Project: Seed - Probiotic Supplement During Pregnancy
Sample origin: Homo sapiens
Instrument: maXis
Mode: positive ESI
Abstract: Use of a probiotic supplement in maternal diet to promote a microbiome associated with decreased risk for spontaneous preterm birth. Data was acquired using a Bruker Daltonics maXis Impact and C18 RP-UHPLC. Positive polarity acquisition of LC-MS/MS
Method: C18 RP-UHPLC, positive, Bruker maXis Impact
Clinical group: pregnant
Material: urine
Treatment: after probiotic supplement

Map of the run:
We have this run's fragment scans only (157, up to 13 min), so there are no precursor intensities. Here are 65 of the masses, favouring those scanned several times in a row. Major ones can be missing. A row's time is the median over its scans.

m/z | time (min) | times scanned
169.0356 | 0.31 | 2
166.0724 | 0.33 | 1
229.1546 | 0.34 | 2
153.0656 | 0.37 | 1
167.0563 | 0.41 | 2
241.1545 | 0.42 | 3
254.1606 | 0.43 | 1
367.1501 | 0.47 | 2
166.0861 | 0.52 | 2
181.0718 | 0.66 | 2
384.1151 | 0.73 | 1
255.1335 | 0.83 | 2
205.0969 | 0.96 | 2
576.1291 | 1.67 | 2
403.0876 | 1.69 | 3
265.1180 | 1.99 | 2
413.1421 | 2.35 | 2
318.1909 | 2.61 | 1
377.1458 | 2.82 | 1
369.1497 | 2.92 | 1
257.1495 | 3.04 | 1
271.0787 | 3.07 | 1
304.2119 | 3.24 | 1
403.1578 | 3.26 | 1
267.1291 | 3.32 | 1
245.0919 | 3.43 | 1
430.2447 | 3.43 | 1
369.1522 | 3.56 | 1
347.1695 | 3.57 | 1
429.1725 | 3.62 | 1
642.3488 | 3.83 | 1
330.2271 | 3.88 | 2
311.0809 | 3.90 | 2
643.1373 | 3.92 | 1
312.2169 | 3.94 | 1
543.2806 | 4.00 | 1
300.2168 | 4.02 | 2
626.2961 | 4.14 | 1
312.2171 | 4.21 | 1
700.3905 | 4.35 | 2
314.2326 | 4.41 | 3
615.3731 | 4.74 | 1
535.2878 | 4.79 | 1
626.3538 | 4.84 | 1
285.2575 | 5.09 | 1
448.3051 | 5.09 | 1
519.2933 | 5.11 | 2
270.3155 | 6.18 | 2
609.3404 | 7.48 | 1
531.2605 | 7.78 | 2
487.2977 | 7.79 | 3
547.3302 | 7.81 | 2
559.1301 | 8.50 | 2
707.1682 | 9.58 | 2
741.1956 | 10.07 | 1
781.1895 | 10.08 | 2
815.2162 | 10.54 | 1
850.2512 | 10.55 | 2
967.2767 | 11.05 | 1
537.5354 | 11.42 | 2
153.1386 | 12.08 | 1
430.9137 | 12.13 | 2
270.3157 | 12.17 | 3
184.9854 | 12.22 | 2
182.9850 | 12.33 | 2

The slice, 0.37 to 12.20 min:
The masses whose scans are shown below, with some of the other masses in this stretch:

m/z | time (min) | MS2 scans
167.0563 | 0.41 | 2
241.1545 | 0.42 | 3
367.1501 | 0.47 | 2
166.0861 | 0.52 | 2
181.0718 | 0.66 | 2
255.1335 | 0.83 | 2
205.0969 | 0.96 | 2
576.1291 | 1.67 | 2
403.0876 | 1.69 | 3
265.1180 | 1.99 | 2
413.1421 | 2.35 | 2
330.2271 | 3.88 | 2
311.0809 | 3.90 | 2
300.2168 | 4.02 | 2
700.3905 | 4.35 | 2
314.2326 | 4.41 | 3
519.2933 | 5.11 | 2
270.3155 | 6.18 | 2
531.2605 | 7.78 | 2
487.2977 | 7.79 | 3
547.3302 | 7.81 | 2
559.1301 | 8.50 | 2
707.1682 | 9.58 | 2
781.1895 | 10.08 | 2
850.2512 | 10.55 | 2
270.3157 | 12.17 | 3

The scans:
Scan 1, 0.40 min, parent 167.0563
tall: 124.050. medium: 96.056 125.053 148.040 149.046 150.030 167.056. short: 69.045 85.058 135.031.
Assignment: Ion C6H7N4O2+, likely [M+H]+ of C6H6N4O2; structure open.
Annotated peaks:
  167.056 = C6H7N4O2+ (precursor)
  150.030 = C6H4N3O2+
  149.046 = C6H5N4O+
  124.050 = C5H6N3O+
  96.056 = C4H6N3+
Candidates for C6H6N4O2 [M+H]+, with the chance of each:
  7-methylxanthine, Cn1cnc2nc(O)nc(O)c21 (0.12)
  Cn1c(O)nc(O)c2ncnc1-2 (in silico) (0.05)
  other (0.83)

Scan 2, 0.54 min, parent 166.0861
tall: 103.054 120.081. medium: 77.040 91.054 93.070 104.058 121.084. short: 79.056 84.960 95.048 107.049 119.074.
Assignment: [M+H]+, C9H11NO2, NC(Cc1ccccc1)C(=O)O, Phenylalanine [level 2].
Annotated peaks:
  120.081 = C8H10N+ phenylalanine immonium
  107.049 = C7H7O+
  103.054 = C8H7+
  95.048 = C6H7O+
  93.070 = C7H9+ (*Cc1ccccc1)
  91.054 = C7H7+ benzyl/tropylium

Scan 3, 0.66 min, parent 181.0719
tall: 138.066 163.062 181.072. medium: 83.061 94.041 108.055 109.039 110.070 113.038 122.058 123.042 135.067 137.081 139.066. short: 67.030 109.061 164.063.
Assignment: [M+H]+, C7H8N4O2, Cn1cnc2c1c(=O)[nH]c(=O)n2C, Theobromine [level 2] Regioisomers cannot be ruled out by MS2.
Annotated peaks:
  181.072 = C7H9N4O2+ (precursor)
  163.062 = C7H7N4O+
  138.066 = C6H8N3O+
  135.067 = C6H7N4+
  122.058 = C5H6N4+•
  110.070 = C5H8N3+
  108.055 = C5H6N3+
  83.061 = C4H7N2+

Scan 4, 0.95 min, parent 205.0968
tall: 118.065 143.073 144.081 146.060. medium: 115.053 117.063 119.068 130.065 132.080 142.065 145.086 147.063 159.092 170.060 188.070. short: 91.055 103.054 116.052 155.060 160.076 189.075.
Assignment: C11H12N2O2, seen as [M+H]+. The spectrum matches Tryptophan, NC(Cc1c[nH]c2ccccc12)C(=O)O (MSI level 2). No standard was run, so an isomer is possible.
Annotated peaks:
  188.070 = C11H10NO2+
  170.060 = C11H8NO+
  159.092 = C10H11N2+ tryptophan immonium
  146.060 = C9H8NO+
  144.081 = C10H10N+
  143.073 = C10H9N+•
  142.065 = C10H8N+
  132.080 = C9H10N+ (*Cc1c[nH]c2ccccc12)
  130.065 = C9H8N+ indolylmethyl (quinolinium)
  118.065 = C8H8N+ (*c1c[nH]c2ccccc12)
  91.055 = C7H7+

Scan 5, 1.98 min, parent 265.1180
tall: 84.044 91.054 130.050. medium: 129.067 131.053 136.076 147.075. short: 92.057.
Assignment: Phenylacetylglutamine, C13H16N2O4, [M+H]+, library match (level 2). SMILES NC(=O)CCC(NC(=O)Cc1ccccc1)C(=O)O.
Annotated peaks:
  136.076 = C8H10NO+ (*NC(=O)Cc1ccccc1)
  130.050 = C5H8NO3+ (*C(CCC(N)=O)C(=O)O)
  91.054 = C7H7+ benzyl/tropylium
  84.044 = C4H6NO+

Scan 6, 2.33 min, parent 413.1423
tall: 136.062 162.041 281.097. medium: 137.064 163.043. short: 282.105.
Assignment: C15H20N6O8, seen as [M+H]+. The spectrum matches N6-Threonylcarbamoyladenosine, CC(O)C(NC(=O)Nc1ncnc2c1ncn2C1OC(CO)C(O)C1O)C(=O)O (MSI level 2).
Annotated peaks:
  282.105 = C7H16N5O7+
  281.097 = C9H17N2O8+
  162.041 = C6H4N5O+
  136.062 = C5H6N5+ protonated adenine

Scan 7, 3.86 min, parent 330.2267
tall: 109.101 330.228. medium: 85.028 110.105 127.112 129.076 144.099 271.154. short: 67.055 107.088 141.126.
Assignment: Ion formula C17H32NO5+; adduct and structure open.
Annotated peaks:
  330.228 = C17H32NO5+ (precursor)
  271.154 = C14H23O5+
  127.112 = C8H15O+
  109.101 = C8H13+
  85.028 = C4H5O2+
  67.055 = C5H7+

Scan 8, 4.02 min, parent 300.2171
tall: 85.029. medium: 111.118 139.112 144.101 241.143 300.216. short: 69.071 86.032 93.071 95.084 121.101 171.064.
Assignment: acylcarnitine; CAR 9:1; C16H29NO4; [M+H]+. The chain is known only by its carbons and double bonds.
Annotated peaks:
  300.216 = C16H30NO4+ (precursor)
  241.143 = C13H21O4+
  144.101 = C7H14NO2+
  139.112 = C9H15O+
  111.118 = C8H15+
  85.029 = C4H5O2+

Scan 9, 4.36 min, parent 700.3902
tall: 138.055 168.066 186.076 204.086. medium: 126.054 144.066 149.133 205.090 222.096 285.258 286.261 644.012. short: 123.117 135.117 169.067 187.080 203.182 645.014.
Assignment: Ion C35H58NO13+, likely [M+H]+ of C35H57NO13; structure open.
Annotated peaks:
  285.258 = C21H33+
  222.096 = C8H16NO6+
  204.086 = C8H14NO5+
  186.076 = C8H12NO4+
  168.066 = C8H10NO3+
  149.133 = C11H17+
  144.066 = C6H10NO3+
  138.055 = C7H8NO2+
  126.054 = C6H8NO2+

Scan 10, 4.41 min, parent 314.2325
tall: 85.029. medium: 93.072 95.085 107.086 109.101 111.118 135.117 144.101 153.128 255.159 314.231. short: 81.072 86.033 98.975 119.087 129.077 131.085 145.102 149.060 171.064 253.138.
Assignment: Lipid: CAR 10:1 (C17H31NO4, [M+H]+).
Annotated peaks:
  314.231 = C17H32NO4+ (precursor)
  255.159 = C14H23O4+
  153.128 = C10H17O+
  144.101 = C7H14NO2+
  135.117 = C10H15+
  111.118 = C8H15+
  109.101 = C8H13+
  107.086 = C8H11+
  95.085 = C7H11+
  85.029 = C4H5O2+

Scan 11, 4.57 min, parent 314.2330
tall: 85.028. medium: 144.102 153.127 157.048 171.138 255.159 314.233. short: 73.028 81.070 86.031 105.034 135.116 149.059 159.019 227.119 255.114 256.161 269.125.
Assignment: [M+H]+ of CAR 10:1, C17H31NO4 (rule-based lipid annotation).
Annotated peaks:
  314.233 = C17H32NO4+ (precursor)
  255.159 = C14H23O4+
  171.138 = C10H19O2+
  153.127 = C10H17O+
  149.059 = C9H9O2+
  144.102 = C7H14NO2+
  85.028 = C4H5O2+

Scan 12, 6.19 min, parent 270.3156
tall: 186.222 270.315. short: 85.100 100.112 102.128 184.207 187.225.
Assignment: Ion formula C18H40N+; adduct and structure open.
Annotated peaks:
  270.315 = C18H40N+ (precursor)
  186.222 = C12H28N+
  102.128 = C6H16N+

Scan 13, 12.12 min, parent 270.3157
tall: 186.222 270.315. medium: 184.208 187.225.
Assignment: Ion formula C18H40N+; adduct and structure open. Class: Organonitrogen compounds.
Annotated peaks:
  270.315 = C18H40N+ (precursor)
  186.222 = C12H28N+

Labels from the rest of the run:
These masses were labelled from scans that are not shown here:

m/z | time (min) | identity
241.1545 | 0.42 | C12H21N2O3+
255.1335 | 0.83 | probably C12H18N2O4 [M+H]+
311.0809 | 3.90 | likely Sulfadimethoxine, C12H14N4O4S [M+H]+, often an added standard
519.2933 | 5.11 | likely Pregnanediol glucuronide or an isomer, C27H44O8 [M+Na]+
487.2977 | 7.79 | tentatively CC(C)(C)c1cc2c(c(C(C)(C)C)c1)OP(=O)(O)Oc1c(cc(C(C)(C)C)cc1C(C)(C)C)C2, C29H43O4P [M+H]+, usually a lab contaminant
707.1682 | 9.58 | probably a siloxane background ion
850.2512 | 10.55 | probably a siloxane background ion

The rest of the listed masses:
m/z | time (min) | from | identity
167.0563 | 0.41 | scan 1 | probably C6H6N4O2 [M+H]+
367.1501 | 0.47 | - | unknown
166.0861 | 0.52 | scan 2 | putatively Phenylalanine, C9H11NO2 [M+H]+
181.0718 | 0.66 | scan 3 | putatively Theobromine, C7H8N4O2 [M+H]+
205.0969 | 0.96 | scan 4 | putatively Tryptophan, C11H12N2O2 [M+H]+
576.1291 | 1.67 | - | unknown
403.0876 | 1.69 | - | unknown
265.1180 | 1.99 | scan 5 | putatively Phenylacetylglutamine, C13H16N2O4 [M+H]+
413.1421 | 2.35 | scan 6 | putatively N6-Threonylcarbamoyladenosine, C15H20N6O8 [M+H]+
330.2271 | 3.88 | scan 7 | C17H32NO5+
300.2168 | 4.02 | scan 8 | CAR 9:1, C16H29NO4 [M+H]+
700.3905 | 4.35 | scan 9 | probably C35H57NO13 [M+H]+
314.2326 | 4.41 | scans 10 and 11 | CAR 10:1, C17H31NO4 [M+H]+
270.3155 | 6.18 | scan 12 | C18H40N+
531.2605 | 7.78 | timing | probably [M+2Na-H]+ of the molecule that gives 487.2977 (C29H43O4P), usually a lab contaminant
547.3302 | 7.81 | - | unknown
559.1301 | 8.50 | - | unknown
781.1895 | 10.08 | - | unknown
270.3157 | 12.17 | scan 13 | C18H40N+

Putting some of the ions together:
- At 7.79 min, 2 masses probably come from one molecule, tentatively CC(C)(C)c1cc2c(c(C(C)(C)C)c1)OP(=O)(O)Oc1c(cc(C(C)(C)C)cc1C(C)(C)C)C2 (C29H43O4P), usually a lab contaminant: 487.2977 [M+H]+ and 531.2605 [M+2Na-H]+.